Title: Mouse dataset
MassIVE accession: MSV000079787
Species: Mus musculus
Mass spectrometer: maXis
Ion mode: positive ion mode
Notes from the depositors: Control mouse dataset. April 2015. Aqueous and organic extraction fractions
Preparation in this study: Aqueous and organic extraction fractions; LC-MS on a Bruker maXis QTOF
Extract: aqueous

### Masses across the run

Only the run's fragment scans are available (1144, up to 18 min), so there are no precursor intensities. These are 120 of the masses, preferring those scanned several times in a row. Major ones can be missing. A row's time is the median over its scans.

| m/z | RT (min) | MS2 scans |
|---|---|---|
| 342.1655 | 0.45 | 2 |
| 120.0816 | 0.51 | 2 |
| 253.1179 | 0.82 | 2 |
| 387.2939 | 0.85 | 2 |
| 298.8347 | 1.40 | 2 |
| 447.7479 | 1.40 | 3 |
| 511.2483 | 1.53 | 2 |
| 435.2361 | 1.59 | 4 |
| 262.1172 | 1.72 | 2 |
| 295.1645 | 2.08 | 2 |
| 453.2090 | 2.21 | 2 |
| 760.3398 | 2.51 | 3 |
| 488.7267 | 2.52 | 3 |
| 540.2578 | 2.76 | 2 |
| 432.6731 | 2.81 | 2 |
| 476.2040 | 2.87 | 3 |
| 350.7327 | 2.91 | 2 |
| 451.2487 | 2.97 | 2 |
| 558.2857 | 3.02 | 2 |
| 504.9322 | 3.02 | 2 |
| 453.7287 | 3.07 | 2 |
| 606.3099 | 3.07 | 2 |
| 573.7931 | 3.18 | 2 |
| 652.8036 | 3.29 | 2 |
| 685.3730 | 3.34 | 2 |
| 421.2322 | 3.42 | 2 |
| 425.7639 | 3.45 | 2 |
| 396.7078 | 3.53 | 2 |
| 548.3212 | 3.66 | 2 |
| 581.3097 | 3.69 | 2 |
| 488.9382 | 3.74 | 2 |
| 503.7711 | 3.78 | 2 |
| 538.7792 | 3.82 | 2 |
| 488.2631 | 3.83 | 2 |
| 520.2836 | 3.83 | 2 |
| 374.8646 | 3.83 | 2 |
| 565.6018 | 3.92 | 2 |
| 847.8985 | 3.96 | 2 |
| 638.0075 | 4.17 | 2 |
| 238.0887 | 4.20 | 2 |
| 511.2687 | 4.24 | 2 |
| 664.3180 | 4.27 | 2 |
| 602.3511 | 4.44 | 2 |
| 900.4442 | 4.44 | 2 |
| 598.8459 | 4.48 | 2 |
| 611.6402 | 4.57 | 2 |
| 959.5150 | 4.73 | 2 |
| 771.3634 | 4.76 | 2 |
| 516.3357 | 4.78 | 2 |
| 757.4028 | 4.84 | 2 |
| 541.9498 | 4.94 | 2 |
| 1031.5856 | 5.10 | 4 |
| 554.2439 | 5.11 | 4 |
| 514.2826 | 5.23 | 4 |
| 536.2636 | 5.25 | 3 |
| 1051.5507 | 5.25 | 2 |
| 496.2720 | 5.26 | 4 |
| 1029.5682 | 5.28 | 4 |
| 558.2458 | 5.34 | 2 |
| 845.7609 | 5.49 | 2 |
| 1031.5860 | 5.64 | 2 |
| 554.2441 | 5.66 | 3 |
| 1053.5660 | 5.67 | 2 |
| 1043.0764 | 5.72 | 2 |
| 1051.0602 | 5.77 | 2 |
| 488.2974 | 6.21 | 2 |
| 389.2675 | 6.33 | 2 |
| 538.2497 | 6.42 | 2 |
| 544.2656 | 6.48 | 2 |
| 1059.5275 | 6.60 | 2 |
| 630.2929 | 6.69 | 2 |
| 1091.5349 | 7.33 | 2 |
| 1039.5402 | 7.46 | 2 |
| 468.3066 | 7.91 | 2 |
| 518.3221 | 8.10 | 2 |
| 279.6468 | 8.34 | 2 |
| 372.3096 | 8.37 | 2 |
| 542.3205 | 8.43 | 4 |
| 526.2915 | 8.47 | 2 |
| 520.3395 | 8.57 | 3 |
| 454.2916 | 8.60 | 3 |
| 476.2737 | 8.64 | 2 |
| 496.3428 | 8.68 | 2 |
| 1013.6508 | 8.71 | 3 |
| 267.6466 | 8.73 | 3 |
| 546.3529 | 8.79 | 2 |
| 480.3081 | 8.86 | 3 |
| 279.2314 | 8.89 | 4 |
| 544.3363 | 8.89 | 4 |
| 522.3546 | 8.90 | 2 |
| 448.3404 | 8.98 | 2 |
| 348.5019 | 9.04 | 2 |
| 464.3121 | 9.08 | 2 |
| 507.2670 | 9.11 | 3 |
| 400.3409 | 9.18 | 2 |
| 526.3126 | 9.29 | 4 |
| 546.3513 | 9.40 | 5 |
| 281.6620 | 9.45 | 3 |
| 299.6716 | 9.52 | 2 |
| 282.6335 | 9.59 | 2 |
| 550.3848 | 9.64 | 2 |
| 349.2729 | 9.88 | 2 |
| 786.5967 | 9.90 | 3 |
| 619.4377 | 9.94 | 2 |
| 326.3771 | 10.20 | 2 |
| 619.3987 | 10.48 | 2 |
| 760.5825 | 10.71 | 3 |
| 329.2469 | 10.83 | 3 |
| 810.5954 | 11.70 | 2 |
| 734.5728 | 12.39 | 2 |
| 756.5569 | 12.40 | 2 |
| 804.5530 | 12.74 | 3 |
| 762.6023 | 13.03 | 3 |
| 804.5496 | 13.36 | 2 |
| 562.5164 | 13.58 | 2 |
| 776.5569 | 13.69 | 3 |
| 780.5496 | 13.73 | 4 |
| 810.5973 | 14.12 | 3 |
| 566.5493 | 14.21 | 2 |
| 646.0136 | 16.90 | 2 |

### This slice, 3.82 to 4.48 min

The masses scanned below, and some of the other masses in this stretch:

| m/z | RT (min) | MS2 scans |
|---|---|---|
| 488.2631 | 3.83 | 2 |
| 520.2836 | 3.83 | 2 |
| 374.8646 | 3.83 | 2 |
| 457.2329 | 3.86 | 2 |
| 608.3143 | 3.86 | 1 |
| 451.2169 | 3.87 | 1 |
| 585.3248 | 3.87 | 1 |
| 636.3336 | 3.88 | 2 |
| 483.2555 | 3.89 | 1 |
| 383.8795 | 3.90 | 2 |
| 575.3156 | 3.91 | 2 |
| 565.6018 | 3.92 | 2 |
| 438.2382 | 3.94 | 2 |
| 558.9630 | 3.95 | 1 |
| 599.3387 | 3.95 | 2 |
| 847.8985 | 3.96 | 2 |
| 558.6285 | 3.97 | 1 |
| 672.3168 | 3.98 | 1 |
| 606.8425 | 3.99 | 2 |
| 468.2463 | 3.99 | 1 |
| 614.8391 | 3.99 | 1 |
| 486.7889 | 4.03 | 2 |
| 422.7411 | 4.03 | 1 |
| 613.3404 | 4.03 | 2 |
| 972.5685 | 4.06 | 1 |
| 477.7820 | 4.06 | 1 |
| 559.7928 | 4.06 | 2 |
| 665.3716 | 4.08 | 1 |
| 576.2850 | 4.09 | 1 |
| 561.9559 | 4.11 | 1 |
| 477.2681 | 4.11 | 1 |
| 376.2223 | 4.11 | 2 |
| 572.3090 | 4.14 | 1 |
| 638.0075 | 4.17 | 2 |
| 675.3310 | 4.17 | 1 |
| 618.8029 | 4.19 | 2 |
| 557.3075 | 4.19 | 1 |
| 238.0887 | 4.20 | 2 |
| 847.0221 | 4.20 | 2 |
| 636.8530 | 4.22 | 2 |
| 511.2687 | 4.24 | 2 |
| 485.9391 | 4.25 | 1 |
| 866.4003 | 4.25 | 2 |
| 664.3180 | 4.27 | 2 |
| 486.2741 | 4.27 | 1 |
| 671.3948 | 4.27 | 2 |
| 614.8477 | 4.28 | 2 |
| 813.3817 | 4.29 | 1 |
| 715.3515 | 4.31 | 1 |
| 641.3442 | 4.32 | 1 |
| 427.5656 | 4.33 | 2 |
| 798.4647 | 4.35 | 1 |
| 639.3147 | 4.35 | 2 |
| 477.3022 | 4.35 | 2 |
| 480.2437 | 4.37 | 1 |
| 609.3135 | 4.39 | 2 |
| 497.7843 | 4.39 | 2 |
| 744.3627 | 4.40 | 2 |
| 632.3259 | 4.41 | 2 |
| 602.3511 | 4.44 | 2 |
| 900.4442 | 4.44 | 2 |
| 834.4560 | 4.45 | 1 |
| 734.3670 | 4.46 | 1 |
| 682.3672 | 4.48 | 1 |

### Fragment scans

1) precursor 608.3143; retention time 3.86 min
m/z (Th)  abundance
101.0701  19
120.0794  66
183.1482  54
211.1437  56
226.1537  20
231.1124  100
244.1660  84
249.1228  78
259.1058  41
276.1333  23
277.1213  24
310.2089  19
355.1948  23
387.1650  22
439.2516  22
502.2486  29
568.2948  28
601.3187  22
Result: Small ions: 101.0701 C4H9N2O+. No confident formula. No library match.

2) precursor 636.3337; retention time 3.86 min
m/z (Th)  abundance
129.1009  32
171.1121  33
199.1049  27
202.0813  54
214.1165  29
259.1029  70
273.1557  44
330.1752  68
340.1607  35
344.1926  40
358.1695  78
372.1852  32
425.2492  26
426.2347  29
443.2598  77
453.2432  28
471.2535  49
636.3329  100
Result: Likely formula C29H45N7O9 ([M+H]+, ion C29H46N7O9+).
Assigned peaks: 636.3329 precursor; 273.1557 C11H21N4O4+; 171.1121 C8H15N2O2+

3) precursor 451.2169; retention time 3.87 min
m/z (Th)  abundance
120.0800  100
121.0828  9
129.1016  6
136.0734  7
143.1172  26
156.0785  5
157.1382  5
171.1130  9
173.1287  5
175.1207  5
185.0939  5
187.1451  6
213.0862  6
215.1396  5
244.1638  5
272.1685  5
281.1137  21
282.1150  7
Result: Likely formula C21H30N4O7 ([M+H]+, ion C21H31N4O7+).
Assigned peaks: 244.1638 C11H22N3O3+; 215.1396 C10H19N2O3+; 213.0862 C9H13N2O4+; 173.1287 C8H17N2O2+; 171.1130 C8H15N2O2+; 143.1172 C7H15N2O+

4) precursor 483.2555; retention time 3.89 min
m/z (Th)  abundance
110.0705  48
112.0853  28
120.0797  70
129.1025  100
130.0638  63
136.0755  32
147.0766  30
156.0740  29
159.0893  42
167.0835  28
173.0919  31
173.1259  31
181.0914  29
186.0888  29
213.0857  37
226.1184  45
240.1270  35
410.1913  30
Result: No confident formula. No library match.

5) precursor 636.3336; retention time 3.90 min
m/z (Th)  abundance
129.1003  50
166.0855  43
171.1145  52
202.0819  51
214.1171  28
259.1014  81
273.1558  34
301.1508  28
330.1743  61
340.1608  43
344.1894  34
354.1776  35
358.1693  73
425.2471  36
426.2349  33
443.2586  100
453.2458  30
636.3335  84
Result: Likely formula C29H45N7O9 ([M+H]+, ion C29H46N7O9+). Likely class: Polypeptides.
Assigned peaks: 636.3335 precursor; 273.1558 C11H21N4O4+; 214.1171 C9H16N3O3+; 166.0855 C9H12NO2+

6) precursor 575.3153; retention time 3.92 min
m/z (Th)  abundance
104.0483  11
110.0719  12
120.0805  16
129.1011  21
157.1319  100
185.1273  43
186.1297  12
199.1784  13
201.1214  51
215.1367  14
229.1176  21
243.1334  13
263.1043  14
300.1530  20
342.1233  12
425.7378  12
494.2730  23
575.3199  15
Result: No confident formula. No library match.

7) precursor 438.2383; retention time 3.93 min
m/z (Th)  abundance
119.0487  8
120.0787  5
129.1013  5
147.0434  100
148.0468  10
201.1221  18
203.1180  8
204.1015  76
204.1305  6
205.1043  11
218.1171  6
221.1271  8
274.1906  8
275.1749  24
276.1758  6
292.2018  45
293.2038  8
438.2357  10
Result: Level 3: C25H31N3O4 | [M+H]+ | Dicoumaroyl Spermidine or isomer | O=C(C=Cc1ccc(O)cc1)NCCCCNCCCNC(=O)C=Cc1ccc(O)cc1.
Assigned peaks: 438.2357 precursor; 292.2018 C16H26N3O2+; 275.1749 C16H23N2O2+; 274.1906 C16H24N3O+; 221.1271 C12H17N2O2+; 204.1015 C12H14NO2+; 203.1180 C12H15N2O+; 147.0434 C9H7O2+; 119.0487 C8H7O+

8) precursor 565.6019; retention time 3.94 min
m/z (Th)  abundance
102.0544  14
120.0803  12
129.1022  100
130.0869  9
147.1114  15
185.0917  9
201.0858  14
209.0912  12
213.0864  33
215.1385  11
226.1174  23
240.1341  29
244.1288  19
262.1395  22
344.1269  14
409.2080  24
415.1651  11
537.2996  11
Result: Small ions: 147.1114 C6H15N2O2+, 130.0869 C6H12NO2+, 102.0544 C4H8NO2+. No confident formula. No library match.

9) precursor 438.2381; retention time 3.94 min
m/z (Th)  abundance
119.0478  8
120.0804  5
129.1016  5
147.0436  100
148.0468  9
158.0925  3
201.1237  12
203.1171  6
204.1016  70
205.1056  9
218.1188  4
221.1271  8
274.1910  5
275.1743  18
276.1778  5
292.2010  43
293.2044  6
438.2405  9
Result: Formula C25H31N3O4, ion [M+H]+. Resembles Dicoumaroyl Spermidine (O=C(C=Cc1ccc(O)cc1)NCCCCNCCCNC(=O)C=Cc1ccc(O)cc1) but not peak for peak; possibly an isomer.
Assigned peaks: 438.2405 precursor; 292.2010 C16H26N3O2+; 275.1743 C16H23N2O2+; 274.1910 C16H24N3O+; 221.1271 C12H17N2O2+; 204.1016 C12H14NO2+; 203.1171 C12H15N2O+; 147.0436 C9H7O2+; 119.0478 C8H7O+

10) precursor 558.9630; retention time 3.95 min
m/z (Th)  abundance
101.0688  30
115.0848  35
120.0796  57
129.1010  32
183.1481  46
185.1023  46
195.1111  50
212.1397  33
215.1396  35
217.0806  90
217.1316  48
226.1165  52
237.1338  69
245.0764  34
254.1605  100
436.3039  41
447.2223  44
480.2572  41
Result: Small ions: 115.0848 C5H11N2O+. No confident formula. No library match.

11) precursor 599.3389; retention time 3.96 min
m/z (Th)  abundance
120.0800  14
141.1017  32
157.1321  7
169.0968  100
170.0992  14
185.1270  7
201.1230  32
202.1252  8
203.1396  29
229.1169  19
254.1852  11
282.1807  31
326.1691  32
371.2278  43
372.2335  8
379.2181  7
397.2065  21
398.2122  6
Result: Likely formula C27H46N6O9 ([M+H]+, ion C27H47N6O9+).
Assigned peaks: 397.2065 C18H29N4O6+; 326.1691 C15H24N3O5+; 282.1807 C14H24N3O3+; 254.1852 C13H24N3O2+; 203.1396 C9H19N2O3+; 201.1230 C9H17N2O3+; 185.1270 C9H17N2O2+; 169.0968 C8H13N2O2+; 157.1321 C8H17N2O+; 141.1017 C7H13N2O+

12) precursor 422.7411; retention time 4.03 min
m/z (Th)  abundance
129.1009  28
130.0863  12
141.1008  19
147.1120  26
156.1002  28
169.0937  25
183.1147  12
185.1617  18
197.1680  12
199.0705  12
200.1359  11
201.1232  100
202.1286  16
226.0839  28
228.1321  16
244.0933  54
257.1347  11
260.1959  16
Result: No confident formula. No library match.

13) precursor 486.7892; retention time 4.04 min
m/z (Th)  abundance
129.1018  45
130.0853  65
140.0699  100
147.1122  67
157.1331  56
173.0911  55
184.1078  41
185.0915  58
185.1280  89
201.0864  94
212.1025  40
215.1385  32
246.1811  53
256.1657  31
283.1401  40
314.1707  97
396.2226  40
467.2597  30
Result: No confident formula. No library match.

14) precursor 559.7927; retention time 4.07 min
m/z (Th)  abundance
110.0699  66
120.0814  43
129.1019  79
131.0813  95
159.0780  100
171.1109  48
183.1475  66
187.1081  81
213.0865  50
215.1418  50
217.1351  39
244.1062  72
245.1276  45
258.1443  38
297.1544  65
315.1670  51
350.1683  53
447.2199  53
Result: No confident formula. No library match.

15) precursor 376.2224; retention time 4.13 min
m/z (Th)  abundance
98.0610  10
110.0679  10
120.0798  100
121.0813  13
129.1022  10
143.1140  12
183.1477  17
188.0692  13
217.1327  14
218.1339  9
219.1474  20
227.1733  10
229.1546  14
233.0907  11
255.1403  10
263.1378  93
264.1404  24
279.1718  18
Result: Ion formula probably C20H30N3O4+.
Assigned peaks: 263.1378 C14H19N2O3+; 233.0907 C12H13N2O3+; 229.1546 C11H21N2O3+; 227.1733 C12H23N2O2+; 219.1474 C13H19N2O+; 217.1327 C13H17N2O+; 188.0692 C11H10NO2+; 183.1477 C10H19N2O+; 98.0610 C5H8NO+
Possible structures for C20H29N3O4 [M+H]+ (probability): Phe-Pro-Ile, CCC(C)C(NC(=O)C1CCCN1C(=O)C(N)Cc1ccccc1)C(=O)O 21%; Leu-Pro-Phe, CC(C)CC(N)C(=O)N1CCCC1C(=O)NC(Cc1ccccc1)C(=O)O 8%; Ile-Pro-Phe, CCC(C)C(N)C(=O)N1CCCC1C(=O)NC(Cc1ccccc1)C(=O)O 7%; Ile-Phe-Pro, CCC(C)C(N)C(=O)NC(Cc1ccccc1)C(=O)N1CCCC1C(=O)O 5%; not listed 59%

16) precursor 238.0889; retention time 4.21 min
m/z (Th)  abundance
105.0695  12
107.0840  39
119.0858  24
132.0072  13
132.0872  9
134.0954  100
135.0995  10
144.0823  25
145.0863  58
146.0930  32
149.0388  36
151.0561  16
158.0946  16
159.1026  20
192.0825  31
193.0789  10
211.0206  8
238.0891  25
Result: Likely formula C12H15NO2S ([M+H]+, ion C12H16NO2S+).
Assigned peaks: 238.0891 precursor; 192.0825 C11H14NS+ (loss of CH2O2); 158.0946 C11H12N+ (loss of CH4O2S); 151.0561 C9H11S+ (loss of C3H5NO2); 134.0954 C9H12N+; 119.0858 C9H11+; 107.0840 C8H11+; 105.0695 C8H9+
Possible structures for C12H15NO2S [M+H]+ (probability): 2-(3,4-dimethylphenyl)-1,3-thiazolidine-4-carboxylic acid, Cc1ccc(C2NC(C(=O)O)CS2)cc1C 16%; 2-(3,5-dimethylphenyl)-1,3-thiazolidine-4-carboxylic acid, Cc1cc(C)cc(C2NC(C(=O)O)CS2)c1 16%; not listed 68%

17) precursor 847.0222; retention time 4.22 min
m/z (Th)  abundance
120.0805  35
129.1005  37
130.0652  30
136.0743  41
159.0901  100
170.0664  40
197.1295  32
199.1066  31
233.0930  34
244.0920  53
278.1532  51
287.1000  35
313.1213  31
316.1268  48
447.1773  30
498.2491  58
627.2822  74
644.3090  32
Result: Small ions: 130.0652 C9H8N+. Often a marker: 130.0652 (indole methylene); isomers are possible. No confident formula. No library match.

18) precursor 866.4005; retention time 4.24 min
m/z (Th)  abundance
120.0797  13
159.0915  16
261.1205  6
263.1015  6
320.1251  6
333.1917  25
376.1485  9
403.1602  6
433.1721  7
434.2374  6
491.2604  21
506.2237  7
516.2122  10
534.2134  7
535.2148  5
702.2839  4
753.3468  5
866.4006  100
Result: Ion formula probably C41H56N9O12+.
Assigned peaks: 866.4006 precursor; 753.3468 C37H49N6O11+; 159.0915 C10H11N2+

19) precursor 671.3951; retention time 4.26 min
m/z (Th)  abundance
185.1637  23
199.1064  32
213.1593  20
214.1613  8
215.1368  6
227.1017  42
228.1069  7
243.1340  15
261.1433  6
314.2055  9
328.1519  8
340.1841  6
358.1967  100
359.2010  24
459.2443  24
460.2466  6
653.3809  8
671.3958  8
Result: Likely formula C31H54N6O10 ([M+H]+, ion C31H55N6O10+).
Assigned peaks: 671.3958 precursor; 653.3809 C31H53N6O9+ (loss of H2O); 459.2443 C20H35N4O8+; 358.1967 C16H28N3O6+; 314.2055 C15H28N3O4+; 213.1593 C11H21N2O2+; 199.1064 C9H15N2O3+; 185.1637 C10H21N2O+

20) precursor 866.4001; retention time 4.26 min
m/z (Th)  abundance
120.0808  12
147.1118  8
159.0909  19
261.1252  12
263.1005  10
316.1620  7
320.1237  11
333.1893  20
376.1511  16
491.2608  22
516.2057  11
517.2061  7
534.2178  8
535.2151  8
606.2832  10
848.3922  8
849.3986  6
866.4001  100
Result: Ion formula probably C41H56N9O12+.
Assigned peaks: 866.4001 precursor; 848.3922 C41H54N9O11+ (loss of H2O); 159.0909 C10H11N2+; 147.1118 C6H15N2O2+

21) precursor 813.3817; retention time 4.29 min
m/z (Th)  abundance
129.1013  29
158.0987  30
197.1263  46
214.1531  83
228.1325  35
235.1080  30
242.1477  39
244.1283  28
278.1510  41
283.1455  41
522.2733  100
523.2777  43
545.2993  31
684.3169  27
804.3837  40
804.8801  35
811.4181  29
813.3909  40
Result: No confident formula. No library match.

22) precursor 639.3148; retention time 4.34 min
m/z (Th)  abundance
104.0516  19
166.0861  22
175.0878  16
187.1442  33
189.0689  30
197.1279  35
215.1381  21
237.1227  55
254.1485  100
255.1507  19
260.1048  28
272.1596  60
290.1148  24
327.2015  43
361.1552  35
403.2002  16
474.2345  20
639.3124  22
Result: Likely formula C29H46N6O8S ([M+H]+, ion C29H47N6O8S+). Likely class: Carboxylic acids and derivatives.
Assigned peaks: 639.3124 precursor; 272.1596 C12H22N3O4+; 254.1485 C12H20N3O3+; 237.1227 C12H17N2O3+; 215.1381 C10H19N2O3+; 197.1279 C10H17N2O2+; 187.1442 C9H19N2O2+; 166.0861 C9H12NO2+; 104.0516 C4H10NS+

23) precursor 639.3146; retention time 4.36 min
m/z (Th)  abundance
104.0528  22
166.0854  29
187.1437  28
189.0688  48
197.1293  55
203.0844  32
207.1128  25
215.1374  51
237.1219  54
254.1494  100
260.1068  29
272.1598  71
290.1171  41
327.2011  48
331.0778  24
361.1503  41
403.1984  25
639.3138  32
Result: Likely formula C29H46N6O8S ([M+H]+, ion C29H47N6O8S+). Likely class: Carboxylic acids and derivatives.
Assigned peaks: 639.3138 precursor; 272.1598 C12H22N3O4+; 254.1494 C12H20N3O3+; 237.1219 C12H17N2O3+; 215.1374 C10H19N2O3+; 207.1128 C11H15N2O2+; 197.1293 C10H17N2O2+; 187.1437 C9H19N2O2+; 166.0854 C9H12NO2+; 104.0528 C4H10NS+

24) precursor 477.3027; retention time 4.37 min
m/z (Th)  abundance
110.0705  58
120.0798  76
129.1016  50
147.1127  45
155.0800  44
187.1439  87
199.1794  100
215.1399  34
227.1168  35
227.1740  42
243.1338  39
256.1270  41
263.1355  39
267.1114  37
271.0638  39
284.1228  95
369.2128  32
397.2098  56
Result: No confident formula. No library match.

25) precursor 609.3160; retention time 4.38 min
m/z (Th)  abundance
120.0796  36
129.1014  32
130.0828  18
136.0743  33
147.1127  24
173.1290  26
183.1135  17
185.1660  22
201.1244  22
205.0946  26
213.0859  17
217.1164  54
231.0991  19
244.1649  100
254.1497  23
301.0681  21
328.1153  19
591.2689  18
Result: No confident formula. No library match.

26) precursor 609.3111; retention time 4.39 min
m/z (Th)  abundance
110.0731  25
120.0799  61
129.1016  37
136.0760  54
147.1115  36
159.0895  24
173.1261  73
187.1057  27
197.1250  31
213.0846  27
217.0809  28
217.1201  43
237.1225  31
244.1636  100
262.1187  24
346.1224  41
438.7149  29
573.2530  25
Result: Small ions: 147.1115 C6H15N2O2+, 136.0760 C8H10NO+. Often a marker: 136.0760 (tyrosine immonium); isomers are possible. No confident formula. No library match.

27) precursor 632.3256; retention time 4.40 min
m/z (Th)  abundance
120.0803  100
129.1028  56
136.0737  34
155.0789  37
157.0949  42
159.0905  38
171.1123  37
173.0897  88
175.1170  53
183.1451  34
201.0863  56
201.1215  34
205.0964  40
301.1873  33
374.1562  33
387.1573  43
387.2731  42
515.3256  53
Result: No confident formula. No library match.

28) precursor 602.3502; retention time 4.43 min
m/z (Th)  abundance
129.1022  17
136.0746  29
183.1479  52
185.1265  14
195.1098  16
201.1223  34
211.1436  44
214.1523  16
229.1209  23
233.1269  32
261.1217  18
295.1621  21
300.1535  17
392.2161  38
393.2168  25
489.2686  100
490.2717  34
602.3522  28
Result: No confident formula. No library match.

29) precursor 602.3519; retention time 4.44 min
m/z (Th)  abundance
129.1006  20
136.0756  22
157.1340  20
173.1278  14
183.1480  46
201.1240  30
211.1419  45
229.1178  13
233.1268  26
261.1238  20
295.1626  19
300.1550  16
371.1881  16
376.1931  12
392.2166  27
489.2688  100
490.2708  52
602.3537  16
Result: Small ions: 157.1340 C8H17N2O+. No confident formula. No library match.

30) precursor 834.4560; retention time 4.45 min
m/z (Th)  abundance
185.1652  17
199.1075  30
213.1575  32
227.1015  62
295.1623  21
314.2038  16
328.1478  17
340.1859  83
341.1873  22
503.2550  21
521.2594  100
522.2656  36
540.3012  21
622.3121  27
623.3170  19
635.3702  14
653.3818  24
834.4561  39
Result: Ion formula probably C40H64N7O12+.
Assigned peaks: 834.4561 precursor; 199.1075 C9H15N2O3+; 185.1652 C10H21N2O+

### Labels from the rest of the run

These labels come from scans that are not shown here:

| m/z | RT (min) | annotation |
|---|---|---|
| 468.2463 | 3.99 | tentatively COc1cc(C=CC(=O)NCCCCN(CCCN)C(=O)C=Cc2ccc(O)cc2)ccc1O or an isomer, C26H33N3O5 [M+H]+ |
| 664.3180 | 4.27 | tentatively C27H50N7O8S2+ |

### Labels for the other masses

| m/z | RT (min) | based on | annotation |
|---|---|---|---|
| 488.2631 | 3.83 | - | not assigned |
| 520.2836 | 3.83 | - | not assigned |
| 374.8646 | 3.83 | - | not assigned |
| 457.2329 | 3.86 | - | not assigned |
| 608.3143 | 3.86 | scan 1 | not assigned |
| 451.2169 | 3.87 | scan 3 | probably C21H30N4O7 [M+H]+ |
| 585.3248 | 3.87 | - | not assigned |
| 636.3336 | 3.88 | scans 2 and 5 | probably C29H45N7O9 [M+H]+ |
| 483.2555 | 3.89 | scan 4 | not assigned |
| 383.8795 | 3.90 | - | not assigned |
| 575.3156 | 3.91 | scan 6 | not assigned |
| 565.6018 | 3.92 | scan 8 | not assigned |
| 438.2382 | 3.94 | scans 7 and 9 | tentatively Dicoumaroyl Spermidine or an isomer, C25H31N3O4 [M+H]+ |
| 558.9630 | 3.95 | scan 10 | not assigned |
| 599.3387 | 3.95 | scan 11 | probably C27H46N6O9 [M+H]+ |
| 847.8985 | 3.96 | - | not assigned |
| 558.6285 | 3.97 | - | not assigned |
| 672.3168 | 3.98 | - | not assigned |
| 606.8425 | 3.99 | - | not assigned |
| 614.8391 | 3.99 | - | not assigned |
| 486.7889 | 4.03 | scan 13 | not assigned |
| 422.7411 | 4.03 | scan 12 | not assigned |
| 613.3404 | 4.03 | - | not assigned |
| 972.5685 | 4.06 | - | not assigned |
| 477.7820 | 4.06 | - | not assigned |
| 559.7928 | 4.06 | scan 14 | not assigned |
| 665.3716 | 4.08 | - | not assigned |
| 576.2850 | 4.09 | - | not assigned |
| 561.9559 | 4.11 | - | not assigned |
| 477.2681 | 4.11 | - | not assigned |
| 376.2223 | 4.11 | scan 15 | tentatively C20H30N3O4+ |
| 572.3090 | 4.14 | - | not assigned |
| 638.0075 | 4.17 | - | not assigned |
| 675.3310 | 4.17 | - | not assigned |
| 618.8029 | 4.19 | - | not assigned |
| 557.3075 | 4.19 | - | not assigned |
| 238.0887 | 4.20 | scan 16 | probably C12H15NO2S [M+H]+ |
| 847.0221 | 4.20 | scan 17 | not assigned |
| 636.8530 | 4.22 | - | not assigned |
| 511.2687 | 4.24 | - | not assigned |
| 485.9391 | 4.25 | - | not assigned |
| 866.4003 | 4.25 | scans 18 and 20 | tentatively C41H56N9O12+ |
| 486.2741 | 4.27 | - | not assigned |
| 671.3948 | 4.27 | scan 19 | probably C31H54N6O10 [M+H]+ |
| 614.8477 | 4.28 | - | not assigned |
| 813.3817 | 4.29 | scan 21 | not assigned |
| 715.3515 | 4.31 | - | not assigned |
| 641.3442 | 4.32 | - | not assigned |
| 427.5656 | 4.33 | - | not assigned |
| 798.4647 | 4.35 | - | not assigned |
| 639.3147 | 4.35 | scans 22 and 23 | probably C29H46N6O8S [M+H]+ |
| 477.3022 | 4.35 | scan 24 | not assigned |
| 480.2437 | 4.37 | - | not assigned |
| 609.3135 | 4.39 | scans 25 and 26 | not assigned |
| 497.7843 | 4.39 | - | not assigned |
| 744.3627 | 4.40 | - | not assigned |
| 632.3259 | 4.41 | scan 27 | not assigned |
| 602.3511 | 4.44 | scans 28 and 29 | not assigned |
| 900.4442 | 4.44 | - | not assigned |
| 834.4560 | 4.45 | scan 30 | tentatively C40H64N7O12+ |
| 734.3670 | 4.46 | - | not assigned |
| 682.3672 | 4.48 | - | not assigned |